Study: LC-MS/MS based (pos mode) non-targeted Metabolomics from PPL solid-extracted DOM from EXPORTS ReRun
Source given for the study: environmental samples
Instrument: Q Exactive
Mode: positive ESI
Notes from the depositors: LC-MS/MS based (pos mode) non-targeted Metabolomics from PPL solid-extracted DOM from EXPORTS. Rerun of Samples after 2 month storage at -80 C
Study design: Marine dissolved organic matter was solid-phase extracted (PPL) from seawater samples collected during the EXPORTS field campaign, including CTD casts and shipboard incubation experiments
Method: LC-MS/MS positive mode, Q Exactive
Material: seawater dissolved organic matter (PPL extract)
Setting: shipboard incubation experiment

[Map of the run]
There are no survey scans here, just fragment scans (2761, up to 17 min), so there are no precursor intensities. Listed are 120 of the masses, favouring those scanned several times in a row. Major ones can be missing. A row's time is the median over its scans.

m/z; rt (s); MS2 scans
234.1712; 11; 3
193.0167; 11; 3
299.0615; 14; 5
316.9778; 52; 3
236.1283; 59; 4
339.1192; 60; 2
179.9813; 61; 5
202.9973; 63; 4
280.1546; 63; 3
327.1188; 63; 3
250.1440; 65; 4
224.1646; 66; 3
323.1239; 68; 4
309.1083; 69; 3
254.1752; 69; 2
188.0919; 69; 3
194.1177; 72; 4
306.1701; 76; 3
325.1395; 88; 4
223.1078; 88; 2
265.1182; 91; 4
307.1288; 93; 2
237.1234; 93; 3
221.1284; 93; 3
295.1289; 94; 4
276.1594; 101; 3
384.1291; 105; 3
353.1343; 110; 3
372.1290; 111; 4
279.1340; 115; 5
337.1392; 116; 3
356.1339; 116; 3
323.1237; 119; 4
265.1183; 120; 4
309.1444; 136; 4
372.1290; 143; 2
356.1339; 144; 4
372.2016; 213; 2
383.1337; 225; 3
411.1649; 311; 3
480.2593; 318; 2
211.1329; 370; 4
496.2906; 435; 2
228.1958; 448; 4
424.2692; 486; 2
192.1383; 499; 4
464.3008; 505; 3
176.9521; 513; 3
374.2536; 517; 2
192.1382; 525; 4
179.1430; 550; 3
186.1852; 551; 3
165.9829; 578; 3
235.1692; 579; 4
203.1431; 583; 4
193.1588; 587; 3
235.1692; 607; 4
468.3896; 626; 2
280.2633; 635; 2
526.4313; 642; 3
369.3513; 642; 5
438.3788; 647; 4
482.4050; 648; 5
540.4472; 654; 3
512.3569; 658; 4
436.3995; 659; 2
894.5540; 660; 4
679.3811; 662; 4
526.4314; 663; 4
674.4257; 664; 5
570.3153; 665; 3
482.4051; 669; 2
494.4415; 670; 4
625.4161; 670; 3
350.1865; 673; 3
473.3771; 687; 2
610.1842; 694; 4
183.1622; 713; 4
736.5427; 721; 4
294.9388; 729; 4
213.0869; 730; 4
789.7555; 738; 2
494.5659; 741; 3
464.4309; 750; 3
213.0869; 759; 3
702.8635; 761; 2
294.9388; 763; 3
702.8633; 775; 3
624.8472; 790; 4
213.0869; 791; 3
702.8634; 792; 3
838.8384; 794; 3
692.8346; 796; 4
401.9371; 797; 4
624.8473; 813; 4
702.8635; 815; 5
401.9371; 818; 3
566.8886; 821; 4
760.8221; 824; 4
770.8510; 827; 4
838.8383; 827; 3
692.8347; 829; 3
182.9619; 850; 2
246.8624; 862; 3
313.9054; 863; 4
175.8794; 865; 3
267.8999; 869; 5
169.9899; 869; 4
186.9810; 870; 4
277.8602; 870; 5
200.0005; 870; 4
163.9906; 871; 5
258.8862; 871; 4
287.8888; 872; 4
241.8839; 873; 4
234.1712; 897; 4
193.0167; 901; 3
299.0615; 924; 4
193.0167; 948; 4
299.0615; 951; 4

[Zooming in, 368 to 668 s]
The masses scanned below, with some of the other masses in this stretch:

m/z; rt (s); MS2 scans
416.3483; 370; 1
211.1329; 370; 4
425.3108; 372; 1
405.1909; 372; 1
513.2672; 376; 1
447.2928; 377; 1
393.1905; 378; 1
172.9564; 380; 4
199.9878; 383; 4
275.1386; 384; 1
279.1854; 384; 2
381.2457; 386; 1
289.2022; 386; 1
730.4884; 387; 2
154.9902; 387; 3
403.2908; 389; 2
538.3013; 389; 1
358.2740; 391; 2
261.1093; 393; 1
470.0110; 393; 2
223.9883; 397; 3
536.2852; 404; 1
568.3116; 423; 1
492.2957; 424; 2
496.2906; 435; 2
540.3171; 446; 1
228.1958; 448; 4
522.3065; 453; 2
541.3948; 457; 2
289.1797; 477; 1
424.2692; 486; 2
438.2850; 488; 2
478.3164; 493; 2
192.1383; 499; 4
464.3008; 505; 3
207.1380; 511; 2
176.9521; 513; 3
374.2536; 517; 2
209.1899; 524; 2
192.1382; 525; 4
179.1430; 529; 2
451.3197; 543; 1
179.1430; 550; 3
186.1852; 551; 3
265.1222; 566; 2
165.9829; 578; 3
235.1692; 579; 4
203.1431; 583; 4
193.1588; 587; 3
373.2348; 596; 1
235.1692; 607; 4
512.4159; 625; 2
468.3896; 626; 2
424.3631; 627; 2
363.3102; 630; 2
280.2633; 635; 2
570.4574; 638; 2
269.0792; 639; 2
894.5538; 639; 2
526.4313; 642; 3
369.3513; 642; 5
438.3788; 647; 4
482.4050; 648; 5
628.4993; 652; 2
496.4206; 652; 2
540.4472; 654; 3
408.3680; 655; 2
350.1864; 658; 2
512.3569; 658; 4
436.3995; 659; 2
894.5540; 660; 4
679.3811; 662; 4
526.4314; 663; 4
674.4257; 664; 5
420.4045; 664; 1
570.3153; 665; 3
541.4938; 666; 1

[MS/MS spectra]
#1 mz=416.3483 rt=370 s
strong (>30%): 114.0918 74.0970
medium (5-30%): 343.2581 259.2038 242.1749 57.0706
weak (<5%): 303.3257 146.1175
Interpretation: Formula candidates: C22H46N3O4+, score 0.63. The first would be C22H45N3O4 as [M+H]+. Under C22H46N3O4+: fragments: 242.1749 C13H24NO3+, 146.1175 C7H16NO2+, 114.0918 C6H12NO+, 74.0970 C4H12N+, 57.0706 C4H9+.

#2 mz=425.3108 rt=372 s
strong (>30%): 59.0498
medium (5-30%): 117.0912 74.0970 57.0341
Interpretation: [M+H]+ of C21H44O8; a weak lead is CC(O)COCC(C)OCC(C)OCC(C)OCC(C)OCC(C)OCC(C)O or something close to it. (p = 0.52).
Peak assignments: m/z 117.0912 C6H13O2+; m/z 59.0498 C3H7O+; m/z 57.0341 C3H5O+

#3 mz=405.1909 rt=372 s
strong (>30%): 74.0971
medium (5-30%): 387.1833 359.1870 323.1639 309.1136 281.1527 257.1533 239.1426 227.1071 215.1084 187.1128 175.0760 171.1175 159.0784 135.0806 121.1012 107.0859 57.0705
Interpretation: Ion formula probably C22H29O7+. Much of the strong signal is not assigned to this ion.

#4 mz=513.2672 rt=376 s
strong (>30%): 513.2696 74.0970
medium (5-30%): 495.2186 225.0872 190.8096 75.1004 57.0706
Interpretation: Ion formula C24H42NaO10+; adduct and structure open. This ion alone may not settle the call. Much of the strong signal is not assigned to this ion.

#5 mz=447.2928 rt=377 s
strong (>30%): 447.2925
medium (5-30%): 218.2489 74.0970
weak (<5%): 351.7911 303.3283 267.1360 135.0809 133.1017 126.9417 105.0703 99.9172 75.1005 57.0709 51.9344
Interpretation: Ion formula C21H44NaO8+; adduct and structure open. This ion alone may not settle the call.

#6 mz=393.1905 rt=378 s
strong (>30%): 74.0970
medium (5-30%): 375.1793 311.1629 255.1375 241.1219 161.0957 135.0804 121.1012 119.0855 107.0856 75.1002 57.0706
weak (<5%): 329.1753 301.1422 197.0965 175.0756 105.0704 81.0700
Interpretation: Ion formula probably C21H29O7+. Much of the strong signal is not assigned to this ion.

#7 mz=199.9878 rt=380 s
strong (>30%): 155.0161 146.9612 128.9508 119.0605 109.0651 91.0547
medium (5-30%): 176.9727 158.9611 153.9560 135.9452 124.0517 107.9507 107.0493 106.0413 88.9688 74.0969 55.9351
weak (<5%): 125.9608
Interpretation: Probably not a sample metabolite as such: iron adduct ion, FeC6H7N3Na+. (p = 0.95)

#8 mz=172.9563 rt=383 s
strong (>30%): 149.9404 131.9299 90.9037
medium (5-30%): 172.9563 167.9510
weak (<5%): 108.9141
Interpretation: Likely inorganic or metal-containing ion. (p = 0.80)

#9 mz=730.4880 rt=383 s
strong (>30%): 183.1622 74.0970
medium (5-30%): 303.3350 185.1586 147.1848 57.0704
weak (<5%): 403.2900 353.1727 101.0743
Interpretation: By mass alone: 74.0970 C4H12N+, 57.0704 C4H9+.

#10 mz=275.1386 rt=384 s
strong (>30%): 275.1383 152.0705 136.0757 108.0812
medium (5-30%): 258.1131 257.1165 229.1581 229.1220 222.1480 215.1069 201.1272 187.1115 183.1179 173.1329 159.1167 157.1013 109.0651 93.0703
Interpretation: Ion C15H19N2O3+, likely [M+H]+ of C15H18N2O3; structure open. (p = 0.83).
Peak assignments: m/z 275.1383 precursor; m/z 258.1131 C15H16NO3+ loss of NH3; m/z 215.1069 C14H15O2+ loss of CH4N2O; m/z 201.1272 C14H17O+ loss of CH2N2O2; m/z 187.1115 C13H15O+ loss of C2H4N2O2; m/z 183.1179 C14H15+ loss of CH4N2O3; m/z 173.1329 C13H17+; m/z 159.1167 C12H15+; m/z 157.1013 C12H13+; m/z 152.0705 C8H10NO2+; m/z 136.0757 C8H10NO+; m/z 109.0651 C7H9O+; m/z 108.0812 C7H10N+; m/z 93.0703 C7H9+

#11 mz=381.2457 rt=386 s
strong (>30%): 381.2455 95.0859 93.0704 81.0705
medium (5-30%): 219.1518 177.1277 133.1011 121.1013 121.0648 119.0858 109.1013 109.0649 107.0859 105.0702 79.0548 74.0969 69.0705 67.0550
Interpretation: By mass alone: 133.1011 C10H13+, 121.1013 C9H13+, 121.0648 C8H9O+, 119.0858 C9H11+, 109.1013 C8H13+, 109.0649 C7H9O+, 107.0859 C8H11+, 105.0702 C8H9+, 95.0859 C7H11+, 93.0704 C7H9+, 81.0705 C6H9+, 79.0548 C6H7+, 74.0969 C4H12N+, 69.0705 C5H9+.

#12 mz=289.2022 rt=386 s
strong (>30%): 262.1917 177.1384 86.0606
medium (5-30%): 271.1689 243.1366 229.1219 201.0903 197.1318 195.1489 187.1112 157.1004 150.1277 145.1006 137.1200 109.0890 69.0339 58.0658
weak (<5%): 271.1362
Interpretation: Losses from the precursor: HCN to 262.1917. By mass alone: 150.1277 C10H16N+, 86.0606 C4H8NO+, 69.0339 C4H5O+, 58.0658 C3H8N+.

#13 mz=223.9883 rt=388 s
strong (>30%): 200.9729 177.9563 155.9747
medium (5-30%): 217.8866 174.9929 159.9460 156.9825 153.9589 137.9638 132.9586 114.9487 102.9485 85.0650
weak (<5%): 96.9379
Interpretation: Likely inorganic or metal-containing ion. (p = 0.80)

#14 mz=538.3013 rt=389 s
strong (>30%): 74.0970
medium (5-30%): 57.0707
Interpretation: Ion formula probably C28H44NO9+. (p = 0.63).
Chance of each structure for C28H43NO9 [M+H]+: CCCCOC(=O)OC(Cc1ccc(OC(=O)CC(C)C)c(OC(=O)CC(C)C)c1)(NC(C)CC)C(=O)O 0.11; CCCCOC(=O)OC(Cc1ccc(OC(=O)C(C)(C)C)c(OC(=O)C(C)(C)C)c1)(NC(C)CC)C(=O)O 0.04; CCCCOC(=O)OC(Cc1ccc(OC(=O)C(C)CC)c(OC(=O)C(C)CC)c1)(NC(C)CC)C(=O)O 0.03; other 0.82
Peak assignments: m/z 74.0970 C4H12N+; m/z 57.0707 C4H9+

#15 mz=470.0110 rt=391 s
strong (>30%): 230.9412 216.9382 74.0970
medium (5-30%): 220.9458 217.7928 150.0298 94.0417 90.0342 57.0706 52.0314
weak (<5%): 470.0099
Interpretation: By mass alone: 150.0298 C6H4N3O2+, 90.0342 C6H4N+, 74.0970 C4H12N+.

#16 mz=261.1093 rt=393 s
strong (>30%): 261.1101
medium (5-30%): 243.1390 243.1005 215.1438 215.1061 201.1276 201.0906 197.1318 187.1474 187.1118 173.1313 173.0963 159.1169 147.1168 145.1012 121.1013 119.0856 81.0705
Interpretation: Ion C13H18NaO4+, likely [M+Na]+ of C13H18O4; structure open. This scan alone may not settle the call. (p = 0.83).
Peak assignments: m/z 261.1101 precursor; m/z 243.1005 C13H16NaO3+ loss of H2O; m/z 201.0906 C13H13O2+; m/z 187.1118 C13H15O+; m/z 173.0963 C12H13O+; m/z 159.1169 C12H15+; m/z 147.1168 C11H15+; m/z 145.1012 C11H13+; m/z 121.1013 C9H13+; m/z 119.0856 C9H11+; m/z 81.0705 C6H9+

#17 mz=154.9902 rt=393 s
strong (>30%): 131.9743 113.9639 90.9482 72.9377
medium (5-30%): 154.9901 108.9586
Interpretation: Likely inorganic or metal-containing ion. (p = 0.80)

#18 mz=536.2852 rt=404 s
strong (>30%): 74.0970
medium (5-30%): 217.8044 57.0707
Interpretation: Formula candidates: C28H42NO9+, score 0.21. By mass alone: 74.0970 C4H12N+.

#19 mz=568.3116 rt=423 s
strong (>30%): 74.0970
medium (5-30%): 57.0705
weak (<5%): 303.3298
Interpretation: Formula candidates: C29H46NO10+, score 0.51. By mass alone: 74.0970 C4H12N+, 57.0705 C4H9+.

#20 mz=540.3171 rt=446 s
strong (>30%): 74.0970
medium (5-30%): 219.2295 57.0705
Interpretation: Ion formula probably C28H46NO9+. This ion alone may not settle the call. (p = 0.77).
Peak assignments: m/z 74.0970 C4H12N+; m/z 57.0705 C4H9+

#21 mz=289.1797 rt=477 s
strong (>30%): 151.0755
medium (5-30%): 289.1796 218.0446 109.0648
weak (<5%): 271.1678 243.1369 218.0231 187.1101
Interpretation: Ion formula probably C18H25O3+. This ion alone may not settle the call. (p = 0.63).
Peak assignments: m/z 289.1796 precursor; m/z 151.0755 C9H11O2+; m/z 109.0648 C7H9O+

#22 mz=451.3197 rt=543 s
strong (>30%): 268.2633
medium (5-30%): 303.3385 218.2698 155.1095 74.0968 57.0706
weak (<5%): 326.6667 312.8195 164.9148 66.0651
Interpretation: Ion formula probably C22H47N2O5S+. (p = 0.63).
Chance of each structure for C22H46N2O5S [M+H]+: CCCCCCCCCCCCCC(=O)NCCC[N+](C)(C)CC(O)CS(=O)(=O)[O-] 0.42; other 0.58
Peak assignments: m/z 268.2633 C17H34NO+; m/z 74.0968 C4H12N+; m/z 57.0706 C4H9+

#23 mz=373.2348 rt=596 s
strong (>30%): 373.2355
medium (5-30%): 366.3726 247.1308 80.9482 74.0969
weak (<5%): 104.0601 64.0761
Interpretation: Ion formula probably C21H34NaO4+. This scan alone may not settle the call.

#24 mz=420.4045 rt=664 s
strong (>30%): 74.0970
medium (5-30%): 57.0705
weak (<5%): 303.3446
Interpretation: By mass alone: 74.0970 C4H12N+, 57.0705 C4H9+.

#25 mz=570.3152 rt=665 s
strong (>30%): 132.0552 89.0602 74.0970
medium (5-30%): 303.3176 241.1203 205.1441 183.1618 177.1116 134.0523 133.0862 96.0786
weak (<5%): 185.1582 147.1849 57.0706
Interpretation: By mass alone: 133.0862 C6H13O3+, 89.0602 C4H9O2+, 74.0970 C4H12N+. Often a marker: 133.0862 (polyethylene glycol unit), 89.0602 (polyethylene glycol unit); isomers are possible.

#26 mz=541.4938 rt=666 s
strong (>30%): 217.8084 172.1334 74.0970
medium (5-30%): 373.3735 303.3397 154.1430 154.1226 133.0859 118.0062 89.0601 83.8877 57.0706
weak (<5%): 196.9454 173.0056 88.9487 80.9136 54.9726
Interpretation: By mass alone: 172.1334 C9H18NO2+, 154.1226 C9H16NO+, 133.0859 C6H13O3+, 89.0601 C4H9O2+, 74.0970 C4H12N+. Often a marker: 89.0601 (polyethylene glycol unit); isomers are possible.

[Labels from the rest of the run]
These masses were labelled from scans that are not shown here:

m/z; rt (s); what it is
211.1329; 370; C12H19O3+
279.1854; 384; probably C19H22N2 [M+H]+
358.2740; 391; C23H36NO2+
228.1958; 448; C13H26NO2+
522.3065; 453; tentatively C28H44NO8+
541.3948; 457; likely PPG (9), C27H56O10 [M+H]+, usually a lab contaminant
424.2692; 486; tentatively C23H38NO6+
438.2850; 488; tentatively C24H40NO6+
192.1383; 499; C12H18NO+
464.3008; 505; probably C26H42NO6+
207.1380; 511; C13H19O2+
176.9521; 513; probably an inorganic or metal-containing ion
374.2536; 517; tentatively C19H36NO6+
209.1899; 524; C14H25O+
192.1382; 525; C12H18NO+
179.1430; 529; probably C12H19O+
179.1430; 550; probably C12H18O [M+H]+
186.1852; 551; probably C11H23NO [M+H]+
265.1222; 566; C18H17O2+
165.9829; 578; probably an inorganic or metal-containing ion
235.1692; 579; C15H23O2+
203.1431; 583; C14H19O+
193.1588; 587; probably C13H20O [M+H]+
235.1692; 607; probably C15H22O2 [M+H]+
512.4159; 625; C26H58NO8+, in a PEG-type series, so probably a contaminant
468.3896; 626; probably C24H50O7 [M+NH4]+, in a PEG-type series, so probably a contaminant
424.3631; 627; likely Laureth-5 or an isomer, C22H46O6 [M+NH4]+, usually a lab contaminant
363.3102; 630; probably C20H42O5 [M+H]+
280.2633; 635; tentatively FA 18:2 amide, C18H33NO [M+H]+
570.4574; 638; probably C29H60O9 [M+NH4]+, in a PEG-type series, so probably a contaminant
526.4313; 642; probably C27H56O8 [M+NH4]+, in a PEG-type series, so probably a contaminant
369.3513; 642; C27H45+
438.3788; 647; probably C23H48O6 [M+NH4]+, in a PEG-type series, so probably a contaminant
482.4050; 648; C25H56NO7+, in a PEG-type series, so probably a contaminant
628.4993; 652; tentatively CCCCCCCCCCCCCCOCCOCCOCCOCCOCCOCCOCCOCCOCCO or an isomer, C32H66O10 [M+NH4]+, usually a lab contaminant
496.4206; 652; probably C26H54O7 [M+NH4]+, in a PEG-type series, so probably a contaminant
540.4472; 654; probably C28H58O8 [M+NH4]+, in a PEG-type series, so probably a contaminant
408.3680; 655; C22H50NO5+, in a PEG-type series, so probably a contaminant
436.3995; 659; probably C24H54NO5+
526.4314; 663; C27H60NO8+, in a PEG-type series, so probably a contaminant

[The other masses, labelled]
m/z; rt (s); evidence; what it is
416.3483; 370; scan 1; unassigned
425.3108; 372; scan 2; tentatively CC(O)COCC(C)OCC(C)OCC(C)OCC(C)OCC(C)OCC(C)O or an isomer, C21H44O8 [M+H]+, usually a lab contaminant
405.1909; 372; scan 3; tentatively C22H29O7+ (the spectrum may be mixed)
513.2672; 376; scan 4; probably C24H42NaO10+ (the spectrum may be mixed)
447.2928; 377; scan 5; probably C21H44NaO8+
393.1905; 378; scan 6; tentatively C21H29O7+ (the spectrum may be mixed)
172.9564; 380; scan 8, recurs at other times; probably an inorganic or metal-containing ion (perhaps background, or a peak's tail)
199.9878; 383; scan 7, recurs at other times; probably an iron adduct ion (perhaps background, or a peak's tail)
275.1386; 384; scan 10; probably C15H18N2O3 [M+H]+
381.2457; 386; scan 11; unassigned
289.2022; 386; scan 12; unassigned
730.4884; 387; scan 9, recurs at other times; unassigned (perhaps background, or a peak's tail)
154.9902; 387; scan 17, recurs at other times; probably an inorganic or metal-containing ion (perhaps background, or a peak's tail)
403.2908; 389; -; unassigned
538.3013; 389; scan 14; tentatively C28H44NO9+
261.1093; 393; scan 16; probably C13H18O4 [M+Na]+
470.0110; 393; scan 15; unassigned
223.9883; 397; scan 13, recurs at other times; probably an inorganic or metal-containing ion (perhaps background, or a peak's tail)
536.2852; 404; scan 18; unassigned
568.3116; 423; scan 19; unassigned
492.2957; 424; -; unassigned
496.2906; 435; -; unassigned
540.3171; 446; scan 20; tentatively C28H46NO9+
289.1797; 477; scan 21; tentatively C18H25O3+
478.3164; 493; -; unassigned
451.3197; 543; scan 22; tentatively C22H47N2O5S+
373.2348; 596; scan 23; tentatively C21H34NaO4+
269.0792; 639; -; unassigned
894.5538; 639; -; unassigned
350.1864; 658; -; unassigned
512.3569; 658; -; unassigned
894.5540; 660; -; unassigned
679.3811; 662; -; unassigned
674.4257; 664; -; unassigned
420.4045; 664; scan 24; unassigned
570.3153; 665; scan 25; unassigned
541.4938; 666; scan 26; unassigned